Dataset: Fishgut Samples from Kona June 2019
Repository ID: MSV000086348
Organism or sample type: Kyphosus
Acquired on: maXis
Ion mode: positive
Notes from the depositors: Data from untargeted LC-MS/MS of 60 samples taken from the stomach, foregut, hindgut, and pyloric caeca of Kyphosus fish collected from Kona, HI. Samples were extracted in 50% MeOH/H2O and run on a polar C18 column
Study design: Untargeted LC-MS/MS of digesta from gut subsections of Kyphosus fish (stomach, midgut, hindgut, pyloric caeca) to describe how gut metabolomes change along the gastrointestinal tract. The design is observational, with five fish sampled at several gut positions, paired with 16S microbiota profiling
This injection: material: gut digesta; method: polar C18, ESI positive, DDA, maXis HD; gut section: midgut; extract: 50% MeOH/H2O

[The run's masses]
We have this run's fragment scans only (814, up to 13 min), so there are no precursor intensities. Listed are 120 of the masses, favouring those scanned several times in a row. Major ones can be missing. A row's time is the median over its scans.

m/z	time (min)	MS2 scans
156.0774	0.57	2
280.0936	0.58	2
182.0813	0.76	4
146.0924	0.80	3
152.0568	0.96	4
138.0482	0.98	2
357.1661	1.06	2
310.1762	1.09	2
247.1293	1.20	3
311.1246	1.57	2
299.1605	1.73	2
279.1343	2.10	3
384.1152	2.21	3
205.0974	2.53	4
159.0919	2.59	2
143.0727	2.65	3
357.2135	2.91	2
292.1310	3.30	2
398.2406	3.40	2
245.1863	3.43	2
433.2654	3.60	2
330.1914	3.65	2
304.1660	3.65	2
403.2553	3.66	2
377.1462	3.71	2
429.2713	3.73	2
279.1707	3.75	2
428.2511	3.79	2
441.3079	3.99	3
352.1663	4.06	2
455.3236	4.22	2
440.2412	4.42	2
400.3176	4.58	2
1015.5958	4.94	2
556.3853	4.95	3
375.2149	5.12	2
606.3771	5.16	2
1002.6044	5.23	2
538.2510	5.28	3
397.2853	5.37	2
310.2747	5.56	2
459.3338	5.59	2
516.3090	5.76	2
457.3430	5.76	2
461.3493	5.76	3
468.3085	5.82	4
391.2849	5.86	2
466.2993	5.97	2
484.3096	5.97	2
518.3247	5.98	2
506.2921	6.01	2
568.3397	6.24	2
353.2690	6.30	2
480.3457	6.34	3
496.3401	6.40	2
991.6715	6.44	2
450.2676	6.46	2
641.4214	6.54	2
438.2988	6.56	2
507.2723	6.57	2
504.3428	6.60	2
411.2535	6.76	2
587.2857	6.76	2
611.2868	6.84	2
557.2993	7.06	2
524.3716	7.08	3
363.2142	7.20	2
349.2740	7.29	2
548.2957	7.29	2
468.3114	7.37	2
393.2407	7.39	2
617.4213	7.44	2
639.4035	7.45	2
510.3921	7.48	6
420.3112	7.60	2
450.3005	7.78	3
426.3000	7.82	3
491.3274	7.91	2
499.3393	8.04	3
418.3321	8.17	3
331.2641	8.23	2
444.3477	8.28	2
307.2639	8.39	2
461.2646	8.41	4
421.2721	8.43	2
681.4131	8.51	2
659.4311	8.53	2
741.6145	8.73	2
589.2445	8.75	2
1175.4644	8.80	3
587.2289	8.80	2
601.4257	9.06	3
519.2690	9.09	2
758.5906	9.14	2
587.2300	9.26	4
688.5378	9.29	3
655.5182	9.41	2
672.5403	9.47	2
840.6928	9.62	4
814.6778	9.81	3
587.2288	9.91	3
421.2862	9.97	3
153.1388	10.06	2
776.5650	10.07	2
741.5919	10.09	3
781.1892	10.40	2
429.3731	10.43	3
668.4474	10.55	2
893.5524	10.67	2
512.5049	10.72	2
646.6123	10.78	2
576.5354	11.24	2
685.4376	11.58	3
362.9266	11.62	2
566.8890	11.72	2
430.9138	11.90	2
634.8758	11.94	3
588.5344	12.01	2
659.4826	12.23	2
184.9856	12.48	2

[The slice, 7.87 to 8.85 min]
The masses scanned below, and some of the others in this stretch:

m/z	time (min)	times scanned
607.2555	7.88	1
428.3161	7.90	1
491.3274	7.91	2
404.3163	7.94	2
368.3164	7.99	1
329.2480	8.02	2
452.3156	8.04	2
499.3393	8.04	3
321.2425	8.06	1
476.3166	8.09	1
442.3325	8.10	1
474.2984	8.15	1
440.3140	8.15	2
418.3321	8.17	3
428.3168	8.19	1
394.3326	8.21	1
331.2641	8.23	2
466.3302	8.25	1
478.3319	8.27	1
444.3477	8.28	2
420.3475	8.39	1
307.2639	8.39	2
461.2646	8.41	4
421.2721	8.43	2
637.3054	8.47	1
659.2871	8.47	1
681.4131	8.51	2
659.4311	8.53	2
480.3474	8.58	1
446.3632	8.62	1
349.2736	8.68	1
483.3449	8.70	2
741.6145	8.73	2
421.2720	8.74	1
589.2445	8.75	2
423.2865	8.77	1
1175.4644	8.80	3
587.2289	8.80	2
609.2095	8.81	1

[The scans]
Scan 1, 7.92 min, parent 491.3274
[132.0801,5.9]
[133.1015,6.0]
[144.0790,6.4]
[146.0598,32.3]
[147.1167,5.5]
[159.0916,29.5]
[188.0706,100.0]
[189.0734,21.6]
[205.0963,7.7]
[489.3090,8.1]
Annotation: Tentatively the lipid FA 20:4 amide of tryptophan (C31H42N2O3, [M+H]+). (p = 0.56).
Fragment ions: 132.0801 = C9H10N+; 133.1015 = C10H13+; 146.0598 = C9H8NO+; 147.1167 = C11H15+; 159.0916 = C10H11N2+; 188.0706 = C11H10NO2+; 205.0963 = C11H13N2O2+

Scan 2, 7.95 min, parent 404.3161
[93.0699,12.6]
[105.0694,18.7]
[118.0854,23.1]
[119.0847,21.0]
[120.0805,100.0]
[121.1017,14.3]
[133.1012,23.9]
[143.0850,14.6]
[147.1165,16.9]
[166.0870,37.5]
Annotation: Likely Phe-C16:0, CCCCCCCCCCCCCCCC(=O)NC(Cc1ccccc1)C(=O)O or a close isomer (C25H41NO3, [M+H]+). (p = 0.80).
Candidates for C25H41NO3 [M+H]+, with the chance of each: Phe-C16:0, CCCCCCCCCCCCCCCC(=O)NC(Cc1ccccc1)C(=O)O (15%); not listed (85%)
Fragment ions: 93.0699 = C7H9+; 105.0694 = C8H9+; 118.0854 = C5H12NO2+; 119.0847 = C9H11+; 120.0805 = C8H10N+; 121.1017 = C9H13+; 133.1012 = C10H13+; 143.0850 = C11H11+; 147.1165 = C11H15+; 166.0870 = C9H12NO2+

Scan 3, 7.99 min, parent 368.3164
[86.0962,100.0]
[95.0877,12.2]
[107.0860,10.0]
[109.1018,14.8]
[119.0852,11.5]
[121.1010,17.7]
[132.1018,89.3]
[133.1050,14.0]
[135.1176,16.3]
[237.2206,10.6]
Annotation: Likely the lipid FA 16:1 amide of leucine (C22H41NO3, [M+H]+). (p = 0.90).
Fragment ions: 86.0962 = C5H12N+; 107.0860 = C8H11+; 109.1018 = C8H13+; 119.0852 = C9H11+; 121.1010 = C9H13+; 132.1018 = C6H14NO2+; 135.1176 = C10H15+; 237.2206 = C16H29O+

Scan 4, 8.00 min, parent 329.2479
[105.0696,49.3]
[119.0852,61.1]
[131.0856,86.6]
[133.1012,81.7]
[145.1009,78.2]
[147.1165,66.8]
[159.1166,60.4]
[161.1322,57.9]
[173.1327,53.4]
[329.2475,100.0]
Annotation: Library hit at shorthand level: FA 22:6 | C22H32O2 | [M+H]+.
Fragment ions: 105.0696 = C8H9+; 119.0852 = C9H11+; 131.0856 = C10H11+; 133.1012 = C10H13+; 145.1009 = C11H13+; 147.1165 = C11H15+; 159.1166 = C12H15+; 161.1322 = C12H17+; 173.1327 = C13H17+; 329.2475 = precursor

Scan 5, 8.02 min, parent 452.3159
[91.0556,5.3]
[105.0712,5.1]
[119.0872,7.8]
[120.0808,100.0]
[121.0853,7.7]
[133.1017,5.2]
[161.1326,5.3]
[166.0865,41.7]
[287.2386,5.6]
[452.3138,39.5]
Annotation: Likely the lipid FA 20:4 amide of phenylalanine (C29H41NO3, [M+H]+). (p = 0.70).
Fragment ions: 120.0808 = C8H10N+; 133.1017 = C10H13+; 161.1326 = C12H17+; 166.0865 = C9H12NO2+

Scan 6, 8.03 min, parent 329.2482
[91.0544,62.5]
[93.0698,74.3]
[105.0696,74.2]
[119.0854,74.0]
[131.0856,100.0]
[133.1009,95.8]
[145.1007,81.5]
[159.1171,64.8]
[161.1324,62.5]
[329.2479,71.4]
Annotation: Ion formula C22H33O2+; adduct and structure open. (p = 1.00).
Fragment ions: 91.0544 = C7H7+; 93.0698 = C7H9+; 105.0696 = C8H9+; 119.0854 = C9H11+; 131.0856 = C10H11+; 133.1009 = C10H13+; 145.1007 = C11H13+; 159.1171 = C12H15+; 161.1324 = C12H17+; 329.2479 = precursor

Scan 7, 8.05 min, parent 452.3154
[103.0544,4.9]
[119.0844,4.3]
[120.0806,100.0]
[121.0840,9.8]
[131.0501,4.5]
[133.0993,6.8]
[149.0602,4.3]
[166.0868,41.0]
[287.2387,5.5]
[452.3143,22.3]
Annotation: Likely the lipid FA 20:4 amide of phenylalanine (C29H41NO3, [M+H]+). (p = 0.70).
Fragment ions: 103.0544 = C8H7+; 120.0806 = C8H10N+; 131.0501 = C9H7O+; 149.0602 = C9H9O2+; 166.0868 = C9H12NO2+; 452.3143 = precursor

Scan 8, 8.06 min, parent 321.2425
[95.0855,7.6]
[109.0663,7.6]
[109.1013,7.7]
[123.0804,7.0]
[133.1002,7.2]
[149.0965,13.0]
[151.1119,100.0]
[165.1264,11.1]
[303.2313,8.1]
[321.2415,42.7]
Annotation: Ion formula C20H33O3+; adduct and structure open. (p = 1.00).
Candidates for C20H32O3 [M+H]+, with the chance of each: 12,15-Epoxy-13,14-dimethyloctadeca-12,14,16-trienoic acid, CC=Cc1oc(CCCCCCCCCCC(=O)O)c(C)c1C (44%); 6-Oxocativic acid, CC1=CC(=O)C2C(C)(C)CCCC2(C)C1CCC(C)CC(=O)O (7%); not listed (49%)
Fragment ions: 95.0855 = C7H11+; 109.1013 = C8H13+; 123.0804 = C8H11O+; 149.0965 = C10H13O+; 151.1119 = C10H15O+; 303.2313 = C20H31O2+ (loss of H2O); 321.2415 = precursor

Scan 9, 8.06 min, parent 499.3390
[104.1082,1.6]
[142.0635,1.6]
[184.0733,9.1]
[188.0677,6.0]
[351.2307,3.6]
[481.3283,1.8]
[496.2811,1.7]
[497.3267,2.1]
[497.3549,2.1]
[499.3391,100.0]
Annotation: Mass differences fit H2O to 481.3283.

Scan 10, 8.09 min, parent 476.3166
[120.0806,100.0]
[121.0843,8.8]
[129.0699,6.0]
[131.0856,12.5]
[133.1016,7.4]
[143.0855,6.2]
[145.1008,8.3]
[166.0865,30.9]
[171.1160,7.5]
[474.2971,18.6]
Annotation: Lipid FA 22:6 amide of phenylalanine (C31H41NO3, [M+H]+), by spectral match.
Fragment ions: 120.0806 = C8H10N+; 129.0699 = C10H9+; 131.0856 = C10H11+; 133.1016 = C10H13+; 143.0855 = C11H11+; 145.1008 = C11H13+; 166.0865 = C9H12NO2+; 171.1160 = C13H15+

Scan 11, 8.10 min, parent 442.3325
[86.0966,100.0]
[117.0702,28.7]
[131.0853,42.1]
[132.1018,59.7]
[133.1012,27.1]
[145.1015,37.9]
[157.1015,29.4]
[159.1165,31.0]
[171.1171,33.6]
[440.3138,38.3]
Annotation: C28H44NO3+; most likely C28H43NO3 as [M+H]+. No structure assigned. (p = 0.91).
Fragment ions: 86.0966 = C5H12N+; 117.0702 = C9H9+; 131.0853 = C10H11+; 132.1018 = C6H14NO2+; 133.1012 = C10H13+; 145.1015 = C11H13+; 157.1015 = C12H13+; 159.1165 = C12H15+; 171.1171 = C13H15+

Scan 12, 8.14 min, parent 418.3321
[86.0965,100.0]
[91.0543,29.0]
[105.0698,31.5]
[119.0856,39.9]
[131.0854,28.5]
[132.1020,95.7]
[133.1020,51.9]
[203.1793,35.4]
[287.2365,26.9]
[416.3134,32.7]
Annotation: C26H44NO3+; most likely C26H43NO3 as [M+H]+. No structure assigned. (p = 0.94). Class: Carboxylic acids and derivatives.
Fragment ions: 86.0965 = C5H12N+; 91.0543 = C7H7+; 105.0698 = C8H9+; 119.0856 = C9H11+; 131.0854 = C10H11+; 132.1020 = C6H14NO2+; 133.1020 = C10H13+; 203.1793 = C15H23+; 287.2365 = C20H31O+

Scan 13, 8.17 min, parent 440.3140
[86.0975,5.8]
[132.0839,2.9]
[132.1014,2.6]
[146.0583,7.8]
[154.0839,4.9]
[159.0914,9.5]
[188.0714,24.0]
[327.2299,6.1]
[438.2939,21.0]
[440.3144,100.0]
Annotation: Appears at about the same time as scan 12, and together they fit one molecule, C26H43NO3, as [M+H]+ there and [M+Na]+ here. The ion is then C26H43NNaO3+.
Fragment ions: 132.1014 = C6H14NO2+; 146.0583 = C7H9NNaO+; 154.0839 = C6H13NNaO2+; 188.0714 = C11H10NO2+; 327.2299 = C20H32NaO2+; 440.3144 = precursor

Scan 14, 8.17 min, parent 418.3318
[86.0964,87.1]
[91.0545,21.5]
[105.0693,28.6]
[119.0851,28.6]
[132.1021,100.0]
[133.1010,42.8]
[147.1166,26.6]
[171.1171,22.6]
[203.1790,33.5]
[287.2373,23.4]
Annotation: [M+H]+ of FA 20:4 amide of leucine, C26H43NO3; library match, given at the level the spectrum supports.
Fragment ions: 86.0964 = C5H12N+; 91.0545 = C7H7+; 105.0693 = C8H9+; 119.0851 = C9H11+; 132.1021 = C6H14NO2+; 133.1010 = C10H13+; 147.1166 = C11H15+; 171.1171 = C13H15+; 203.1790 = C15H23+; 287.2373 = C20H31O+

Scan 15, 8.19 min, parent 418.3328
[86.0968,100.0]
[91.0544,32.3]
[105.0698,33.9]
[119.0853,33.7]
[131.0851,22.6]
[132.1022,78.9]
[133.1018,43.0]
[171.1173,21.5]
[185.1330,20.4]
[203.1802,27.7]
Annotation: C26H44NO3+; most likely C26H43NO3 as [M+H]+. No structure assigned. (p = 0.94). Class: Carboxylic acids and derivatives.
Fragment ions: 86.0968 = C5H12N+; 91.0544 = C7H7+; 105.0698 = C8H9+; 119.0853 = C9H11+; 131.0851 = C10H11+; 132.1022 = C6H14NO2+; 133.1018 = C10H13+; 171.1173 = C13H15+; 185.1330 = C14H17+; 203.1802 = C15H23+

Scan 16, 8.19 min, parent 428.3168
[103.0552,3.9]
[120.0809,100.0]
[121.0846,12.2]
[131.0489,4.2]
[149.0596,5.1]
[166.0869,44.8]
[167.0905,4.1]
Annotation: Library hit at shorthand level: FA 18:2 amide of phenylalanine | C27H41NO3 | [M+H]+.
Fragment ions: 103.0552 = C8H7+; 120.0809 = C8H10N+; 131.0489 = C9H7O+; 149.0596 = C9H9O2+; 166.0869 = C9H12NO2+

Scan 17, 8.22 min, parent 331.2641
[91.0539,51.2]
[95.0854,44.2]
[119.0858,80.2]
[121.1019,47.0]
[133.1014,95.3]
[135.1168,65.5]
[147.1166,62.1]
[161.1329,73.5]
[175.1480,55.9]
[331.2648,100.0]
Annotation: Tentatively the lipid FA 22:4;O (C22H36O3, [M+H-H2O]+). (p = 0.82).
Fragment ions: 91.0539 = C7H7+; 95.0854 = C7H11+; 119.0858 = C9H11+; 121.1019 = C9H13+; 133.1014 = C10H13+; 135.1168 = C10H15+; 147.1166 = C11H15+; 161.1329 = C12H17+; 175.1480 = C13H19+; 331.2648 = precursor

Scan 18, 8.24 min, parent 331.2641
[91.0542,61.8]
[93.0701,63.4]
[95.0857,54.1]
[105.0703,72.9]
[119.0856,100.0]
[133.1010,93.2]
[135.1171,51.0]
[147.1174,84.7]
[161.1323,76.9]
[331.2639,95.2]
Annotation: C22H35O2+; most likely C22H34O2 as [M+H]+. No structure assigned. (p = 0.71).
Fragment ions: 91.0542 = C7H7+; 93.0701 = C7H9+; 95.0857 = C7H11+; 105.0703 = C8H9+; 119.0856 = C9H11+; 133.1010 = C10H13+; 135.1171 = C10H15+; 147.1174 = C11H15+; 161.1323 = C12H17+; 331.2639 = precursor

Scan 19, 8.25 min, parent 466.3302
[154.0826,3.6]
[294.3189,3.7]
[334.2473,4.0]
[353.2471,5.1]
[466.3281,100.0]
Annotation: C28H45NNaO3+; most likely C28H45NO3 as [M+Na]+. No structure assigned. This ion alone may not settle the call. (p = 0.92).
Fragment ions: 353.2471 = C24H33O2+; 466.3281 = precursor

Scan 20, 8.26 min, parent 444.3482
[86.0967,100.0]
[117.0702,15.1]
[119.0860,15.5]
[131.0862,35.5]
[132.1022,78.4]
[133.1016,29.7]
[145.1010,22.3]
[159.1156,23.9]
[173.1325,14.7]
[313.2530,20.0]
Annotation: Appears at about the same time as scan 19, and the two masses fit one molecule, C28H45NO3, as [M+Na]+ there and [M+H]+ here. Lipid FA 22:5 amide of leucine (C28H45NO3, [M+H]+), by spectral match.
Fragment ions: 86.0967 = C5H12N+; 117.0702 = C9H9+; 119.0860 = C9H11+; 131.0862 = C10H11+; 132.1022 = C6H14NO2+; 133.1016 = C10H13+; 145.1010 = C11H13+; 173.1325 = C13H17+; 313.2530 = C22H33O+

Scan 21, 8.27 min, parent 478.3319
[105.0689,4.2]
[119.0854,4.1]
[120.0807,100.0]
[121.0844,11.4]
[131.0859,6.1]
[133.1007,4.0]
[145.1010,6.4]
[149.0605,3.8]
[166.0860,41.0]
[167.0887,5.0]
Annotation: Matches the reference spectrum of FA 22:5 amide of phenylalanine: C31H43NO3, ion [M+H]+.
Fragment ions: 119.0854 = C9H11+; 120.0807 = C8H10N+; 131.0859 = C10H11+; 133.1007 = C10H13+; 145.1010 = C11H13+; 149.0605 = C9H9O2+; 166.0860 = C9H12NO2+

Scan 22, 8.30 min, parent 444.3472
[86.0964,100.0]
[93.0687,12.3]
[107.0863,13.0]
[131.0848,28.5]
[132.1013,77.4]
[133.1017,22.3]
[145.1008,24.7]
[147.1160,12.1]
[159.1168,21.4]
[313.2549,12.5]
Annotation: Appears at about the same time as scan 19, and the two masses fit one molecule, C28H45NO3, as [M+Na]+ there and [M+H]+ here. [M+H]+ of FA 22:5 amide of leucine, C28H45NO3; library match, given at the level the spectrum supports.
Fragment ions: 86.0964 = C5H12N+; 107.0863 = C8H11+; 131.0848 = C10H11+; 132.1013 = C6H14NO2+; 145.1008 = C11H13+; 147.1160 = C11H15+; 159.1168 = C12H15+

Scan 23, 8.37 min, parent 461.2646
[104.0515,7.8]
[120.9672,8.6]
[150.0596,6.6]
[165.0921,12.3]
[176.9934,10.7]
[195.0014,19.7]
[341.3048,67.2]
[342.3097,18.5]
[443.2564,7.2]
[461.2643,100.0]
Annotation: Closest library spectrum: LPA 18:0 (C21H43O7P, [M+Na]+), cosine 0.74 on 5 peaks; too weak to name it.

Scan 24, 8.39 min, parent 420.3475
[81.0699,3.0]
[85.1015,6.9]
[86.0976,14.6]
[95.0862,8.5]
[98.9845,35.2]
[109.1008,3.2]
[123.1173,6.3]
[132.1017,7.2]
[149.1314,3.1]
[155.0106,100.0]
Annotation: Ion formula probably C26H46NO3+. Much of the strong signal is not assigned to this ion.

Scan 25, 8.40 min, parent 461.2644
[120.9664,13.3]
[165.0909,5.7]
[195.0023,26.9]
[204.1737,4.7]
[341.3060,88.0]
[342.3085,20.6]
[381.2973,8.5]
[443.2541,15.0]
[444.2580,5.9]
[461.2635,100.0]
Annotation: Ion formula C21H43NaO7P+; adduct and structure open.

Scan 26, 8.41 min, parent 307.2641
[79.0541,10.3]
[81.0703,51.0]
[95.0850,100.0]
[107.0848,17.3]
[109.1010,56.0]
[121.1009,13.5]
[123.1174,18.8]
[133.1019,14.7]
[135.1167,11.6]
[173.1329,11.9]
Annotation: C20H35O2+; most likely C20H34O2 as [M+H]+. No structure assigned. (p = 0.95).
Fragment ions: 79.0541 = C6H7+; 81.0703 = C6H9+; 95.0850 = C7H11+; 107.0848 = C8H11+; 109.1010 = C8H13+; 121.1009 = C9H13+; 123.1174 = C9H15+; 133.1019 = C10H13+; 135.1167 = C10H15+

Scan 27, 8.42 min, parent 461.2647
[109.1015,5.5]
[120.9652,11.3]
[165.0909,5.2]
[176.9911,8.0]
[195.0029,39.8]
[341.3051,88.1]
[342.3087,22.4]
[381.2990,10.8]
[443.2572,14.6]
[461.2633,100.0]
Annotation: Ion formula C21H43NaO7P+; adduct and structure open.

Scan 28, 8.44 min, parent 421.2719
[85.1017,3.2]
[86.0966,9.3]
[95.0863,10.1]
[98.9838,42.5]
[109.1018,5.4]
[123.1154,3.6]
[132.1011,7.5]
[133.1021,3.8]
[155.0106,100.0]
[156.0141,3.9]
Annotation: C21H42O6P+; most likely C21H41O6P as [M+H]+. No structure assigned. (p = 0.74).
Fragment ions: 95.0863 = C7H11+; 98.9838 = H4O4P+; 109.1018 = C8H13+; 155.0106 = C3H8O5P+

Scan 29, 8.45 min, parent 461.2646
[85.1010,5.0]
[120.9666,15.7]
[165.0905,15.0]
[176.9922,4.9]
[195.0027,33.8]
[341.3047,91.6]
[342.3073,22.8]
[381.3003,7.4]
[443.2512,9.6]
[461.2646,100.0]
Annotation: Ion formula C21H43NaO7P+; adduct and structure open.

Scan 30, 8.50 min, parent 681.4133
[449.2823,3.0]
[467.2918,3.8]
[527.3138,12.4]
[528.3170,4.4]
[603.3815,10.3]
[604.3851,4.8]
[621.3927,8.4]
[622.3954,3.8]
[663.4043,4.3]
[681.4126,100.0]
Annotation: [M+Na]+ of C42H58O6, probably Fucoxanthin, CC(=O)OC1CC(C)(C)C(=C=CC(C)=CC=CC(C)=CC=CC=C(C)C=CC=C(C)C(=O)CC23OC2(C)CC(O)CC3(C)C)C(C)(O)C1. (p = 0.81). Class: Prenol lipids.
Candidates for C42H58O6 [M+Na]+, with the chance of each: Fucoxanthin, CC(=O)OC1CC(C)(C)C(=C=CC(C)=CC=CC(C)=CC=CC=C(C)C=CC=C(C)C(=O)CC23OC2(C)CC(O)CC3(C)C)C(C)(O)C1 (81%); CC(=O)OC1CC(C)(C)C2(C=CC(C)=CC=CC(C)=CC=CC=C(C)C=CC=C(C)C(=O)CC34OC3(C)CC(O)CC4(C)C)OC2(C)C1 (3%); not listed (16%)
Fragment ions: 467.2918 = C31H40NaO2+; 663.4043 = C42H56NaO5+ (loss of H2O); 681.4126 = precursor

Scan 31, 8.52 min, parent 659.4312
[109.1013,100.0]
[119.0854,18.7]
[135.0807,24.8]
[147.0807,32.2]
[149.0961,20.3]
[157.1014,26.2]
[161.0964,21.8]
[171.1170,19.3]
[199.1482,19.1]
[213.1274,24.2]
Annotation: Appears at about the same time as scan 30, and together they fit one molecule, C42H58O6, as [M+Na]+ there and [M+H]+ here. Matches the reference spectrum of Fucoxanthin. Formula C42H58O6, ion [M+H]+, structure CC(=O)OC1CC(C)(C)C(=C=CC(C)=CC=CC(C)=CC=CC=C(C)C=CC=C(C)C(=O)CC23OC2(C)CC(O)CC3(C)C)C(C)(O)C1.
Fragment ions: 109.1013 = C8H13+; 119.0854 = C9H11+; 135.0807 = C9H11O+; 147.0807 = C10H11O+; 149.0961 = C10H13O+; 157.1014 = C12H13+; 161.0964 = C11H13O+; 171.1170 = C13H15+; 199.1482 = C15H19+; 213.1274 = C15H17O+

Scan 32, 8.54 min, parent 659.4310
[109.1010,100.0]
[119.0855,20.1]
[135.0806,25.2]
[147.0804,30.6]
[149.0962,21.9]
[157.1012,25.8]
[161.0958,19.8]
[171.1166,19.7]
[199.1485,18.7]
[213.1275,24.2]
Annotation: Appears at about the same time as scan 30, and the two masses fit one molecule, C42H58O6, as [M+Na]+ there and [M+H]+ here. Fucoxanthin, C42H58O6, [M+H]+, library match (level 2). SMILES C(=C=C1C(C)(C)CC(OC(C)=O)CC1(C)O)C(C)=CC=CC(C)=CC=CC=C(C)C=CC=C(C)C(=O)CC12OC1(C)CC(O)CC2(C)C.
Fragment ions: 109.1010 = C8H13+; 119.0855 = C9H11+; 135.0806 = C9H11O+; 147.0804 = C10H11O+; 149.0962 = C10H13O+; 157.1012 = C12H13+; 161.0958 = C11H13O+; 171.1166 = C13H15+; 199.1485 = C15H19+; 213.1275 = C15H17O+

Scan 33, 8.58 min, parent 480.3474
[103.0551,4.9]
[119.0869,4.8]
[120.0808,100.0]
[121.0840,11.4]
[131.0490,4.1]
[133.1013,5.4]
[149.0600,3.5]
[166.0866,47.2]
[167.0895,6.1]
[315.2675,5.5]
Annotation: C31H46NO3+; most likely C31H45NO3 as [M+H]+. No structure assigned. (p = 0.99). Class: Carboxylic acids and derivatives.
Fragment ions: 103.0551 = C8H7+; 120.0808 = C8H10N+; 131.0490 = C9H7O+; 133.1013 = C10H13+; 166.0866 = C9H12NO2+; 315.2675 = C22H35O+

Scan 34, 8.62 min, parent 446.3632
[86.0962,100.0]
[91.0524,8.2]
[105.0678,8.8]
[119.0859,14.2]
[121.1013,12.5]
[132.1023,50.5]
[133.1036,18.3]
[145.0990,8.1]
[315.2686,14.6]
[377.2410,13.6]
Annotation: C28H47NO3, [M+H]+: FA 22:4 amide of leucine or an isomer (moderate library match). Double-bond position and branching are not determined.
Fragment ions: 86.0962 = C5H12N+; 119.0859 = C9H11+; 121.1013 = C9H13+; 132.1023 = C6H14NO2+; 315.2686 = C22H35O+

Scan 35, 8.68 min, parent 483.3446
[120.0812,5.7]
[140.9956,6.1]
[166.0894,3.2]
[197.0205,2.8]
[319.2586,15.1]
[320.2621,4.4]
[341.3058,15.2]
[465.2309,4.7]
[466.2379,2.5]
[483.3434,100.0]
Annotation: Small ions: 120.0812 C8H10N+. Often a marker: 120.0812 (phenylalanine immonium); isomers are possible.

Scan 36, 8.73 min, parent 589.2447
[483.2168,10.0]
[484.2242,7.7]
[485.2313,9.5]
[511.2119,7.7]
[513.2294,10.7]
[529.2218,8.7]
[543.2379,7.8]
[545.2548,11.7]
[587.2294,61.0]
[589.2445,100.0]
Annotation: Ion formula probably C35H33N4O5+.

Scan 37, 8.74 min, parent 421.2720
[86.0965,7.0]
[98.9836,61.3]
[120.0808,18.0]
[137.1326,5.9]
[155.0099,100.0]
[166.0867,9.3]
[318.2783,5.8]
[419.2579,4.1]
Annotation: Small ions: 166.0867 C9H12NO2+, 137.1326 C10H17+, 120.0808 C8H10N+, 86.0965 C5H12N+. Often a marker: 120.0808 (phenylalanine immonium); isomers are possible.

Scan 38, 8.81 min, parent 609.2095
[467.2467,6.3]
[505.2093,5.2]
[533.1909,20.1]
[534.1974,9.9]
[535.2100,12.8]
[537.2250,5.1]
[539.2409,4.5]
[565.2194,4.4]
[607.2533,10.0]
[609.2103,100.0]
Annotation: Mass differences fit CO2 to 565.2194, C2H2O3 to 535.2100.

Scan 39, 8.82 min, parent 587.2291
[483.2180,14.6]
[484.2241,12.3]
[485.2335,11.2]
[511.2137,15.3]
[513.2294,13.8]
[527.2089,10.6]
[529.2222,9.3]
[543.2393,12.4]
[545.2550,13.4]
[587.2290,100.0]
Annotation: Mass differences fit CO2 to 543.2393, C2H4O2 to 527.2089, C2H2O3 to 513.2294.

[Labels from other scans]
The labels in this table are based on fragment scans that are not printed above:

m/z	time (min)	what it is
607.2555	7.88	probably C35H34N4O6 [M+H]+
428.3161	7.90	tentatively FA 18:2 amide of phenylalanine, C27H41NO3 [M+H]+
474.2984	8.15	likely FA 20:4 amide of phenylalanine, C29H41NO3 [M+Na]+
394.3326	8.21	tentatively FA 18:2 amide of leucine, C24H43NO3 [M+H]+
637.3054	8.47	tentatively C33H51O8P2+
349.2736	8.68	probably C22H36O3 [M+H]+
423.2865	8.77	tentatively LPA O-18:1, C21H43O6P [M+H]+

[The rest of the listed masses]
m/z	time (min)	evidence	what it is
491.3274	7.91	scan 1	tentatively FA 20:4 amide of tryptophan, C31H42N2O3 [M+H]+
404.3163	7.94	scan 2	likely Phe-C16:0 or an isomer, C25H41NO3 [M+H]+
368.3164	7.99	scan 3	likely FA 16:1 amide of leucine, C22H41NO3 [M+H]+
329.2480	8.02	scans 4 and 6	putatively FA 22:6, C22H32O2 [M+H]+
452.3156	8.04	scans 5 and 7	likely FA 20:4 amide of phenylalanine, C29H41NO3 [M+H]+
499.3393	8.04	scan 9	unlabelled
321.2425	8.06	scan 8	C20H33O3+
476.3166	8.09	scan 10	putatively FA 22:6 amide of phenylalanine, C31H41NO3 [M+H]+
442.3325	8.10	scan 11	probably C28H43NO3 [M+H]+
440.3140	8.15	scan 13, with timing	probably [M+Na]+ of the molecule that gives 418.3321 (putatively FA 20:4 amide of leucine)
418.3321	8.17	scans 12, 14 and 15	putatively FA 20:4 amide of leucine, C26H43NO3 [M+H]+
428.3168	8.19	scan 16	putatively FA 18:2 amide of phenylalanine, C27H41NO3 [M+H]+
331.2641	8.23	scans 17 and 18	tentatively FA 22:4;O, C22H36O3 [M+H-H2O]+
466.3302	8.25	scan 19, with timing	probably [M+Na]+ of the molecule that gives 444.3477 (putatively FA 22:5 amide of leucine)
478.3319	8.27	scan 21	putatively FA 22:5 amide of phenylalanine, C31H43NO3 [M+H]+
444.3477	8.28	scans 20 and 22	putatively FA 22:5 amide of leucine, C28H45NO3 [M+H]+
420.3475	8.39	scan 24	tentatively C26H46NO3+ (the spectrum may be mixed)
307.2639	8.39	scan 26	probably C20H34O2 [M+H]+
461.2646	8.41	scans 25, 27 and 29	probably C21H43NaO7P+
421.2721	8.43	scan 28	probably C21H41O6P [M+H]+
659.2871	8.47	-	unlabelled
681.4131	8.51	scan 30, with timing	probably [M+Na]+ of the molecule that gives 659.4311 (putatively Fucoxanthin)
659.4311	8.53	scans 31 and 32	putatively Fucoxanthin, C42H58O6 [M+H]+
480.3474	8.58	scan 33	probably C31H45NO3 [M+H]+
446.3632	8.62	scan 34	tentatively FA 22:4 amide of leucine or an isomer, C28H47NO3 [M+H]+
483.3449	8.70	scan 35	unlabelled
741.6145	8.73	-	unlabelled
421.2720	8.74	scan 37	unlabelled
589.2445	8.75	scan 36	tentatively C35H33N4O5+
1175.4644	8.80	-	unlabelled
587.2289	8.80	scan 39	unlabelled
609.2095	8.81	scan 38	unlabelled

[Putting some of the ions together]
- At 8.17 min, 2 masses probably come from one molecule, putatively FA 20:4 amide of leucine (C26H43NO3): 418.3321 [M+H]+ and 440.3140 [M+Na]+.
- At 8.28 min, 2 masses probably come from one molecule, putatively FA 22:5 amide of leucine (C28H45NO3): 444.3477 [M+H]+ and 466.3302 [M+Na]+.
- At 8.53 min, 2 masses probably come from one molecule, putatively Fucoxanthin (C42H58O6): 659.4311 [M+H]+ and 681.4131 [M+Na]+.